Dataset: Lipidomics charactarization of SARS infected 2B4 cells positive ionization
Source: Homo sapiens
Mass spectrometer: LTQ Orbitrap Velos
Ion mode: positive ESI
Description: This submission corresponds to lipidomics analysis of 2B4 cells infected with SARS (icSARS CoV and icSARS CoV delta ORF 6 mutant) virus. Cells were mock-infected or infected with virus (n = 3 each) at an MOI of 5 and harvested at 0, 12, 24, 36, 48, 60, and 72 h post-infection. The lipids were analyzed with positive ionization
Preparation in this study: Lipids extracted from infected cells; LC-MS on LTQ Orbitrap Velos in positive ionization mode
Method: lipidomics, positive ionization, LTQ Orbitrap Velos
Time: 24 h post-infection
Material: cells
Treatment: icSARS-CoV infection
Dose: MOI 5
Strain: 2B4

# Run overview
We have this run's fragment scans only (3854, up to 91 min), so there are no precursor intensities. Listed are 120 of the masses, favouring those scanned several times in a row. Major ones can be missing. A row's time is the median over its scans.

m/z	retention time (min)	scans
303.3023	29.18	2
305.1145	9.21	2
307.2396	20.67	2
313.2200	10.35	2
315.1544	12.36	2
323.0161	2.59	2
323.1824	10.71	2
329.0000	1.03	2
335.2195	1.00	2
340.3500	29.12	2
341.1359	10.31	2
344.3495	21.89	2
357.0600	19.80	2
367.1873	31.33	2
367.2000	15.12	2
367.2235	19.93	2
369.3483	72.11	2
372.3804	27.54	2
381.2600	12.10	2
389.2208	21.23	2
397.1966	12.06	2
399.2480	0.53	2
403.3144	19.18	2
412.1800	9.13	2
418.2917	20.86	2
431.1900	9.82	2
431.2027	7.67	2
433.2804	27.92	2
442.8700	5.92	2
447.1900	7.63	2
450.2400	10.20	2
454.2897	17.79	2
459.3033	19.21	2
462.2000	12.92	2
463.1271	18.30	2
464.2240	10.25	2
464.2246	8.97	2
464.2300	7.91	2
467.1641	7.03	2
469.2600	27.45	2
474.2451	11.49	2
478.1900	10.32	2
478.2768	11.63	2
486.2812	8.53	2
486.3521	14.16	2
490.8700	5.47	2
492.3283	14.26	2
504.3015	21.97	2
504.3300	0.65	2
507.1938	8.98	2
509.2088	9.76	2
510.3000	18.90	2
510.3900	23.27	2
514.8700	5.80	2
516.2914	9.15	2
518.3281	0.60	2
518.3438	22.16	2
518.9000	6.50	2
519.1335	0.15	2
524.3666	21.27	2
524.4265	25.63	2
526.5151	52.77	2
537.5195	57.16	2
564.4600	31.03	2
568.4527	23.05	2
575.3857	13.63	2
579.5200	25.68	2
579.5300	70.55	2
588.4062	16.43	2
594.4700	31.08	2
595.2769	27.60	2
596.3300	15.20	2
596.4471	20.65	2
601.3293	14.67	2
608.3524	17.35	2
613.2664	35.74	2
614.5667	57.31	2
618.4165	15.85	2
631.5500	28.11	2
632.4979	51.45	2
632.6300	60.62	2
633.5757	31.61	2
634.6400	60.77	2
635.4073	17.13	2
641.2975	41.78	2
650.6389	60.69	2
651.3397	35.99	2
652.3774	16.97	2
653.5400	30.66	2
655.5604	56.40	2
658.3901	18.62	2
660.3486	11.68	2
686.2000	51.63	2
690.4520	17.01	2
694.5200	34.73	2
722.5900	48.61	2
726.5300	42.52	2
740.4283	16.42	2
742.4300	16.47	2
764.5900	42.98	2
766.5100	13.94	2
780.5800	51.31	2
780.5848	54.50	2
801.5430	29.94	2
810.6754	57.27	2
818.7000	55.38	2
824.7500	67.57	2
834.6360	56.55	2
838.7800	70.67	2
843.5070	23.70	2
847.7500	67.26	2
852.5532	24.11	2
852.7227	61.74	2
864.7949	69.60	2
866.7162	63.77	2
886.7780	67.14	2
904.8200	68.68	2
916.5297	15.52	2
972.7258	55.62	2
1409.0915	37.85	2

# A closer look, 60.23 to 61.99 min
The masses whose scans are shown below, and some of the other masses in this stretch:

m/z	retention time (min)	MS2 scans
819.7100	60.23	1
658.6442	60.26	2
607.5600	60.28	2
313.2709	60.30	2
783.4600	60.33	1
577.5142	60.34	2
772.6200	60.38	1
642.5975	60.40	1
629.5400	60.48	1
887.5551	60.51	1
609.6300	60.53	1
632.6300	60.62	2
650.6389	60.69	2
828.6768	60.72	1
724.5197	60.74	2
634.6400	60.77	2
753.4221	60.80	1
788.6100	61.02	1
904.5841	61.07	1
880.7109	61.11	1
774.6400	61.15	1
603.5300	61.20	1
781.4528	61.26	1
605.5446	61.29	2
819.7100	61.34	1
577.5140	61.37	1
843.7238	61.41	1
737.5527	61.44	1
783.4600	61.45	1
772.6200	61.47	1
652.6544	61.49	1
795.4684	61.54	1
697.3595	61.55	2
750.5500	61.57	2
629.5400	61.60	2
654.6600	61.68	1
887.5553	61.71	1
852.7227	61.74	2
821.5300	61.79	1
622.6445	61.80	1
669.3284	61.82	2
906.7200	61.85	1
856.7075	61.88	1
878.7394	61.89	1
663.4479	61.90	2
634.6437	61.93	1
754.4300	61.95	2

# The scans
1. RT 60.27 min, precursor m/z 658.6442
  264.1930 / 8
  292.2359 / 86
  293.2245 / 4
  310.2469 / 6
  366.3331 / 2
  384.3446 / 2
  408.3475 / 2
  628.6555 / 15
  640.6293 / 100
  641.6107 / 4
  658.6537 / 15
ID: Ion formula probably C44H84NO2+. This scan alone may not settle the call.

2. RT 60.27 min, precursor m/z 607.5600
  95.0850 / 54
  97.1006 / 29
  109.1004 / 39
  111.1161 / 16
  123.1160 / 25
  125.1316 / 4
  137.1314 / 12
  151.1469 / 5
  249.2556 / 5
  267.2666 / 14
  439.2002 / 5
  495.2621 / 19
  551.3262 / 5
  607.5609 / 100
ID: Composition C39H75O4+; not identified further. Confidence 1.00.
Assigned peaks: 95.0850 C7H11+; 97.1006 C7H13+; 109.1004 C8H13+; 111.1161 C8H15+; 123.1160 C9H15+; 125.1316 C9H17+; 137.1314 C10H17+; 151.1469 C11H19+; 249.2556 C18H33+; 267.2666 C18H35O+; 607.5609 C39H75O4+ (precursor)

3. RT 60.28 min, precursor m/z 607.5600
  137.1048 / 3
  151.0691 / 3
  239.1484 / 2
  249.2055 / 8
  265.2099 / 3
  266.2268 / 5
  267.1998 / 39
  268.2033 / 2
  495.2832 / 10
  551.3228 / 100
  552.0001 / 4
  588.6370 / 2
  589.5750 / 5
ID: Composition C39H75O4+; not identified further. This scan alone may not settle the call.

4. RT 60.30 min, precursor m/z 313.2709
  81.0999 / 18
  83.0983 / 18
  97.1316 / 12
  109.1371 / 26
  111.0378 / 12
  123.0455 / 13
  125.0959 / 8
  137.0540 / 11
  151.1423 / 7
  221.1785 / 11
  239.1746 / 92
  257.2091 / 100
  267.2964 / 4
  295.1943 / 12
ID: Ion formula probably C19H37O3+. Some main peaks are unassigned, so the spectrum may be mixed.

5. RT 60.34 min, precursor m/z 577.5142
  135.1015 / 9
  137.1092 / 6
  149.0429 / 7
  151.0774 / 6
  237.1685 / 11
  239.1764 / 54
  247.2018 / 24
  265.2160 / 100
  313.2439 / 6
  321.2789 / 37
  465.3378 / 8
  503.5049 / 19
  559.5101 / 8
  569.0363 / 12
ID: Ion formula probably C37H69O4+.

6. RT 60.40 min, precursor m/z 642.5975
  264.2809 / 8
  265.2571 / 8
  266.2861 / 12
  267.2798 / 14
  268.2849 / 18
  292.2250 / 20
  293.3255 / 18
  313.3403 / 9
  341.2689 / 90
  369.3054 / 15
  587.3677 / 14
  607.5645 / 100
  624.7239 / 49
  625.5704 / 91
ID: Composition C39H80NO5+; not identified further.

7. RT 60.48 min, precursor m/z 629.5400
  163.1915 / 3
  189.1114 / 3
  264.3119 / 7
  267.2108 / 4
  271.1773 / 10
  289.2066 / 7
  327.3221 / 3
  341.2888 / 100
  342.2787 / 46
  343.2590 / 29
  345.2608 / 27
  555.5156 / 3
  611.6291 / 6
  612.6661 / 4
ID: Ion formula probably C39H74NaO4+. Another ion of the same compound would help confirm this.

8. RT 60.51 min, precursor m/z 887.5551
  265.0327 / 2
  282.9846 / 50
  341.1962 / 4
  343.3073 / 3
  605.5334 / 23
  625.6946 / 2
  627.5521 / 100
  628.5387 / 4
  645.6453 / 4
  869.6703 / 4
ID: A weak lead: PI 38:4, C47H83O13P, [M+H]+. This scan alone may not settle the call. Confidence 0.66.
Assigned peaks: 627.5521 C38H75O6+

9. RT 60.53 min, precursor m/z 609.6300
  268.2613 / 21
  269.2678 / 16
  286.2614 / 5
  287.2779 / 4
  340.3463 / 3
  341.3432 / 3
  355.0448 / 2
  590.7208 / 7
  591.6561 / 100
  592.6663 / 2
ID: Likely inorganic or metal-containing ion. Confidence 0.80.

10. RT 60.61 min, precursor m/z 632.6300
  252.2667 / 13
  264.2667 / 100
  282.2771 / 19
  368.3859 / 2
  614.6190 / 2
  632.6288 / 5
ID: The fragments point to ceramide: Cer 18:1;O2/24:0, C42H83NO3, [M+H-H2O]+. Double-bond positions are not determined.
Assigned peaks: 252.2667 C17H34N+; 264.2667 C18H34N+; 282.2771 C18H36NO+; 632.6288 C42H82NO2+ (precursor)

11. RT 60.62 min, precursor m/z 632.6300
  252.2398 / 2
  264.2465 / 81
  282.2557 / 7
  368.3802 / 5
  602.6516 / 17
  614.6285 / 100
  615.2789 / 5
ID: Composition C42H82NO2+; not identified further. This scan alone may not settle the call.

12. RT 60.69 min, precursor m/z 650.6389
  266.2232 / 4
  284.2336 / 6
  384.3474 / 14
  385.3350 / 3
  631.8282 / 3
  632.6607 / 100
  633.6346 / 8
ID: Appears at about the same time as scan 10, and together they fit one molecule, C42H83NO3, as [M+H-H2O]+ there and [M+H]+ here. So this ion is probably C42H84NO3+.

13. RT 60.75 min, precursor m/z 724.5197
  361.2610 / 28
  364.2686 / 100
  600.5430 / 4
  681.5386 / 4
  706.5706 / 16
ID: Composition C41H75NO7P+; not identified further. This scan alone may not settle the call.

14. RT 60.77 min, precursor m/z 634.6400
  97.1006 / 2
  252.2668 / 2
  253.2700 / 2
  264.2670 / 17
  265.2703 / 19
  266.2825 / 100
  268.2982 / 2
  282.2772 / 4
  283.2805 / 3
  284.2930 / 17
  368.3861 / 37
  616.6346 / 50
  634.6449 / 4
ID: Likely inorganic or metal-containing ion. This scan alone may not settle the call. Confidence 0.78.

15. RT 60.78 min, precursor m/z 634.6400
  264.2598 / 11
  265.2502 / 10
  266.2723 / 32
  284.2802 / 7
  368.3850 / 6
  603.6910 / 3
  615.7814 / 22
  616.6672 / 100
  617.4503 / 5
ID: Likely inorganic or metal-containing ion. This scan alone may not settle the call. Confidence 0.74.

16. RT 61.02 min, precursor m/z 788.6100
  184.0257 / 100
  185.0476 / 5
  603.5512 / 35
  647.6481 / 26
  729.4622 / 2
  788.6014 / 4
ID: Ion formula probably C44H87NO8P+. This scan alone may not settle the call.

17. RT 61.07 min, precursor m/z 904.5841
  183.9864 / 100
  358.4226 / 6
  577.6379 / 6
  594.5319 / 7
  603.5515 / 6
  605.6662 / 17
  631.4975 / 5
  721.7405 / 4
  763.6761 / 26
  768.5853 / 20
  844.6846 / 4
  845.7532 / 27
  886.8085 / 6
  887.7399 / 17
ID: Ion formula probably C47H87NO13P+. Confidence 0.60.
Assigned peaks: 603.5515 C36H75O6+; 768.5853 C44H83NO7P+

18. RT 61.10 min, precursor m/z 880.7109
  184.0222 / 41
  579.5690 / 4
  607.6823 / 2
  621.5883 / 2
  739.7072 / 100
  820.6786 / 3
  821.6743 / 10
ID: Likely the lipid PC O-44:4 (C52H98NO7P, [M+H]+). This scan alone may not settle the call. Confidence 0.81.
Assigned peaks: 821.6743 C50H94O6P+

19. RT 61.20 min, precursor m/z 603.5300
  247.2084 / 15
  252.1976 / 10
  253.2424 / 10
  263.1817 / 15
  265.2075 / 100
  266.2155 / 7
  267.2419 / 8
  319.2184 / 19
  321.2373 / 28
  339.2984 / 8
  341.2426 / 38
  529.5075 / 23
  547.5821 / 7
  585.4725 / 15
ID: Composition C39H71O4+; not identified further. This scan alone may not settle the call.

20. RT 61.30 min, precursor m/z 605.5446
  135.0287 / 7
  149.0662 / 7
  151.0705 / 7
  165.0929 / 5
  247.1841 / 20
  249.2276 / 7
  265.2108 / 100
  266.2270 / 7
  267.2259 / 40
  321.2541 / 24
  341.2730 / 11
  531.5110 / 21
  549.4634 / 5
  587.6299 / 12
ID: Composition C39H73O4+; not identified further. This scan alone may not settle the call.

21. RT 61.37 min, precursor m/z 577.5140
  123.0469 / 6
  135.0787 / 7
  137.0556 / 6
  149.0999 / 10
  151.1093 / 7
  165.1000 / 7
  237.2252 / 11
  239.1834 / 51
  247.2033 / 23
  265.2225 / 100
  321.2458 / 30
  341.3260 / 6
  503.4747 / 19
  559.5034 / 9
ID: Composition C37H69O4+; not identified further. This scan alone may not settle the call.

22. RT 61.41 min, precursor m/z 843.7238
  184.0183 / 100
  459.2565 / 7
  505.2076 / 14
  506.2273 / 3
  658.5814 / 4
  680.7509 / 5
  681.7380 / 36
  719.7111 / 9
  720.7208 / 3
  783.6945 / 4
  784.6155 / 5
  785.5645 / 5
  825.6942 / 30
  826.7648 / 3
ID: Ion formula probably C49H100N2O6P+. This scan alone may not settle the call.

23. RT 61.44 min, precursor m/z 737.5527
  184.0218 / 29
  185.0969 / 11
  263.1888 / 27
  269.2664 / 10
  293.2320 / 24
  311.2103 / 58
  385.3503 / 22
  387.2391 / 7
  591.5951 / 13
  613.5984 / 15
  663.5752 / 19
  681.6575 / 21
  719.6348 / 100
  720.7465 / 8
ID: Ion formula probably C42H78N2O6P+. This scan alone may not settle the call.

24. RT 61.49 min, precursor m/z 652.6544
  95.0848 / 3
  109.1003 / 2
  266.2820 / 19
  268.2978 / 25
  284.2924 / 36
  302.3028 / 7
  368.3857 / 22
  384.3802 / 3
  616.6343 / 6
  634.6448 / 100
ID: Lipid Cer 42:0;O2 (C42H85NO3, [M+H]+), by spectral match. Sum composition; the individual chains are not resolved.
Assigned peaks: 95.0848 C7H11+; 109.1003 C8H13+; 266.2820 C18H36N+; 268.2978 C18H38N+; 284.2924 C18H38NO+; 302.3028 C18H40NO2+; 368.3857 C24H50NO+; 616.6343 C42H82NO+; 634.6448 C42H84NO2+

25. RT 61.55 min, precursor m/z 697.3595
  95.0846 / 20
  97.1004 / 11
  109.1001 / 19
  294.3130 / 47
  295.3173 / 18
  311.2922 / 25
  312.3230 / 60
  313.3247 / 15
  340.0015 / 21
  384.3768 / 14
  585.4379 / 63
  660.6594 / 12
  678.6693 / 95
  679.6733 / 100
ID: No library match. Formula: undetermined. Small ions: 109.1001 C8H13+, 97.1004 C7H13+, 95.0846 C7H11+.

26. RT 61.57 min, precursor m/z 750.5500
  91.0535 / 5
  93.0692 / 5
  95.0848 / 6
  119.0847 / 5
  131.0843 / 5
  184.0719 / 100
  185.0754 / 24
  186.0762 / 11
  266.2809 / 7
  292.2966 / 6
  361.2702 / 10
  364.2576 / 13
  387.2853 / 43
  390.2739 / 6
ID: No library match. Formula: undetermined. Small ions: 131.0843 C10H11+, 119.0847 C9H11+, 95.0848 C7H11+, 93.0692 C7H9+.

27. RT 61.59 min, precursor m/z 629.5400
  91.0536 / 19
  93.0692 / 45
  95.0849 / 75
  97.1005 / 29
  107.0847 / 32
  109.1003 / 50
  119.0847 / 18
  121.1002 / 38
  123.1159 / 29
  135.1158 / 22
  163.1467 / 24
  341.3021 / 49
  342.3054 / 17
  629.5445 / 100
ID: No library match. Formula candidates: C36H73N2O6+, score 0.58. Under C36H73N2O6+: fragments: 341.3021 C21H41O3+, 163.1467 C12H19+, 135.1158 C10H15+, 123.1159 C9H15+, 121.1002 C9H13+, 119.0847 C9H11+, 109.1003 C8H13+, 107.0847 C8H11+, 97.1005 C7H13+, 95.0849 C7H11+, 93.0692 C7H9+, 91.0536 C7H7+.

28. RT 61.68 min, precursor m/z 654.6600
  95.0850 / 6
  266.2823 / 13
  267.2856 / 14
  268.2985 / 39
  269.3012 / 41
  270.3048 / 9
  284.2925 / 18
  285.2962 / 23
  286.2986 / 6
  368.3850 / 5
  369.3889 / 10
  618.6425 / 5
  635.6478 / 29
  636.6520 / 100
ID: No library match. Formula: undetermined. Losses from the precursor: H2O to 636.6520. Small ions: 95.0850 C7H11+.

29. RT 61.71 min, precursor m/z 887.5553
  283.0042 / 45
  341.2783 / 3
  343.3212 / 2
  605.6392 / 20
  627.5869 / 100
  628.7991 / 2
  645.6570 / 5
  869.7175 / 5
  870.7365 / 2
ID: C45H85NaO13P+; most likely C45H85O13P as [M+Na]+. No structure assigned. This scan alone may not settle the call. Confidence 0.91.
Assigned peaks: 627.5869 C39H79O5+

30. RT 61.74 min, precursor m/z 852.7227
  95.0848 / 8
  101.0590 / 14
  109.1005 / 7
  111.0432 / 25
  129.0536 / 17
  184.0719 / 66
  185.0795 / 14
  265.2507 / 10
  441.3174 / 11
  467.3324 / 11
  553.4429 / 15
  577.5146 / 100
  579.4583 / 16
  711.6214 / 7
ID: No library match. Formula: undetermined. Small ions: 129.0536 C6H9O3+, 111.0432 C6H7O2+, 109.1005 C8H13+, 101.0590 C5H9O2+, 95.0848 C7H11+.

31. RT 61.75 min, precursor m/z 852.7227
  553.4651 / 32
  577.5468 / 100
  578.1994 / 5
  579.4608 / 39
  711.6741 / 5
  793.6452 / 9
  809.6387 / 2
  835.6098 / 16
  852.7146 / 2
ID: Ion formula probably C51H98NO8+. This scan alone may not settle the call.

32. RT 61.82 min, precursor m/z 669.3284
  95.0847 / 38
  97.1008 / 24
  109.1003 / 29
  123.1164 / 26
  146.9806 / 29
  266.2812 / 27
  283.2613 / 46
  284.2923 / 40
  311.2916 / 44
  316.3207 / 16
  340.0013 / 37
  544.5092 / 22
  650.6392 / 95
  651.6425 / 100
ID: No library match. Formula: undetermined. Small ions: 123.1164 C9H15+, 109.1003 C8H13+, 97.1008 C7H13+, 95.0847 C7H11+.

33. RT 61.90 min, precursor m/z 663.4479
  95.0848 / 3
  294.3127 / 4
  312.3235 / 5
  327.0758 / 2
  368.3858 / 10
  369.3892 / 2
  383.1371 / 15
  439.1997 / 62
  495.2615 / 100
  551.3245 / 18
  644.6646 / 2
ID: [M+H]+ of C42H63O4P; probably Tris(2,4-di-tert-butylphenyl)phosphate, CC(C)(C)c1ccc(OP(=O)(Oc2ccc(C(C)(C)C)cc2C(C)(C)C)Oc2ccc(C(C)(C)C)cc2C(C)(C)C)c(C(C)(C)C)c1 or a near isomer. Confidence 0.82.
Assigned peaks: 383.1371 C22H24O4P+; 439.1997 C26H32O4P+; 495.2615 C30H40O4P+; 551.3245 C34H48O4P+
Structure candidates for C42H63O4P [M+H]+, most likely first: Tris(2,4-di-tert-butylphenyl)phosphate, CC(C)(C)c1ccc(OP(=O)(Oc2ccc(C(C)(C)C)cc2C(C)(C)C)Oc2ccc(C(C)(C)C)cc2C(C)(C)C)c(C(C)(C)C)c1 0.43; tris(3,5-ditert-butylphenyl) phosphate, CC(C)(C)c1cc(OP(=O)(Oc2cc(C(C)(C)C)cc(C(C)(C)C)c2)Oc2cc(C(C)(C)C)cc(C(C)(C)C)c2)cc(C(C)(C)C)c1 0.03; other 0.54

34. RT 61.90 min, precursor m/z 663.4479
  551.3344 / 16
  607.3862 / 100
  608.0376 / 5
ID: C42H64O4P+; most likely C42H63O4P as [M+H]+. No structure assigned. This scan alone may not settle the call. Confidence 0.77.
Assigned peaks: 607.3862 C38H56O4P+
Structure candidates for C42H63O4P [M+H]+, most likely first: Tris(2,4-di-tert-butylphenyl)phosphate, CC(C)(C)c1ccc(OP(=O)(Oc2ccc(C(C)(C)C)cc2C(C)(C)C)Oc2ccc(C(C)(C)C)cc2C(C)(C)C)c(C(C)(C)C)c1 0.40; tris(2,5-ditert-butylphenyl) phosphate, CC(C)(C)c1ccc(C(C)(C)C)c(OP(=O)(Oc2cc(C(C)(C)C)ccc2C(C)(C)C)Oc2cc(C(C)(C)C)ccc2C(C)(C)C)c1 0.03; other 0.57

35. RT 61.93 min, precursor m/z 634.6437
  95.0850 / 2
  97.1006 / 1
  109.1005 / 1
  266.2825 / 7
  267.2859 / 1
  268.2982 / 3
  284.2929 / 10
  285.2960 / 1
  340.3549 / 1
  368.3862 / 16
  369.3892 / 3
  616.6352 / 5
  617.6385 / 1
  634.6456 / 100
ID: A weak lead: Cer 42:0;O2, C42H85NO3, [M+H-H2O]+. Confidence 0.58.
Assigned peaks: 95.0850 C7H11+; 97.1006 C7H13+; 109.1005 C8H13+; 266.2825 C18H36N+; 268.2982 C18H38N+; 284.2929 C18H38NO+; 340.3549 C22H46NO+; 368.3862 C24H50NO+; 616.6352 C42H82NO+; 634.6456 C42H84NO2+ (precursor)

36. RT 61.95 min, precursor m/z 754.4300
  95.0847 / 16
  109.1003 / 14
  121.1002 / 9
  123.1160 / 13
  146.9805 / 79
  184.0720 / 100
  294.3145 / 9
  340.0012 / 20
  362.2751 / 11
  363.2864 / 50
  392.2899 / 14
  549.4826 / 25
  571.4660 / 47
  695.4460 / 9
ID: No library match. Formula: undetermined. Small ions: 123.1160 C9H15+, 121.1002 C9H13+, 109.1003 C8H13+, 95.0847 C7H11+.

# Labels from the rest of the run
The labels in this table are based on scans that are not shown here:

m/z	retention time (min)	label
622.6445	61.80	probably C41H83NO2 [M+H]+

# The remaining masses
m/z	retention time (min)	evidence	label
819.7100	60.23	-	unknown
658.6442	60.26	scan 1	tentatively C44H84NO2+
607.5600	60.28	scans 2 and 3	C39H75O4+
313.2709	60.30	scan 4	tentatively C19H37O3+ (the spectrum may be mixed)
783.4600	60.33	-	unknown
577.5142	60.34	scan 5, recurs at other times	tentatively C37H69O4+ (perhaps background, or a peak's tail)
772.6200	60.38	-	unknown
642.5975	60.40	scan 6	probably C39H80NO5+
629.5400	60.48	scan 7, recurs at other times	tentatively C39H74NaO4+ (perhaps background, or a peak's tail)
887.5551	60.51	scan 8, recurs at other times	tentatively PI 38:4, C47H83O13P [M+H]+ (perhaps background, or a peak's tail)
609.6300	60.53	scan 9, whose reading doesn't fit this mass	unknown
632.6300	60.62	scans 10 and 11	Cer 18:1;O2/24:0, C42H83NO3 [M+H-H2O]+
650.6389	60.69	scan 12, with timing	probably [M+H]+ of the molecule that gives 632.6300 (Cer 18:1;O2/24:0)
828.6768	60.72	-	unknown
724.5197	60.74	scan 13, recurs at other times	probably C41H75NO7P+ (perhaps background, or a peak's tail)
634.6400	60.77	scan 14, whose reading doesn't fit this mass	unknown
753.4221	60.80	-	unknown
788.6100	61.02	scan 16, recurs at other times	tentatively C44H87NO8P+ (perhaps background, or a peak's tail)
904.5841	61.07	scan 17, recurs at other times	tentatively C47H87NO13P+ (perhaps background, or a peak's tail)
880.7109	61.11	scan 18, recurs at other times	likely PC O-44:4, C52H98NO7P [M+H]+ (perhaps background, or a peak's tail)
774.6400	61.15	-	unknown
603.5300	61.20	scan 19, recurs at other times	probably C39H71O4+ (perhaps background, or a peak's tail)
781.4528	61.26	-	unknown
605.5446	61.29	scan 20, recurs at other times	probably C39H73O4+ (perhaps background, or a peak's tail)
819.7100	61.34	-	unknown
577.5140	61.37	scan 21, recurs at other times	probably C37H69O4+ (perhaps background, or a peak's tail)
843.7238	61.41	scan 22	tentatively C49H100N2O6P+
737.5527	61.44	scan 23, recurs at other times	tentatively C42H78N2O6P+ (perhaps background, or a peak's tail)
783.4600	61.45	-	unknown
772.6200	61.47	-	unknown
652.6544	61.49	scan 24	putatively Cer 42:0;O2, C42H85NO3 [M+H]+
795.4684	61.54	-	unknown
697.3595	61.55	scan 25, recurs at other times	unknown (perhaps background, or a peak's tail)
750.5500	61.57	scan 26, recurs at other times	unknown (perhaps background, or a peak's tail)
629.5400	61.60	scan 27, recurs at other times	unknown (perhaps background, or a peak's tail)
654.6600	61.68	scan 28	unknown
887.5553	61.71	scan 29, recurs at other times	probably C45H85O13P [M+Na]+ (perhaps background, or a peak's tail)
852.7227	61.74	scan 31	tentatively C51H98NO8+
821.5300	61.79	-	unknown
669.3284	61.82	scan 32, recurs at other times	unknown (perhaps background, or a peak's tail)
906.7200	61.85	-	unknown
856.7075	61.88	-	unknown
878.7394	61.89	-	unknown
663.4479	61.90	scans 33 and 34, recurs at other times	likely Tris(2,4-di-tert-butylphenyl)phosphate or an isomer, C42H63O4P [M+H]+, usually a lab contaminant (perhaps background, or a peak's tail)
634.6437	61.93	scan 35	tentatively Cer 42:0;O2, C42H85NO3 [M+H-H2O]+
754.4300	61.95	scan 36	unknown

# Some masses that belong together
- At 60.62 min, 2 masses probably come from one molecule, Cer 18:1;O2/24:0 (C42H83NO3): 632.6300 [M+H-H2O]+ and 650.6389 [M+H]+.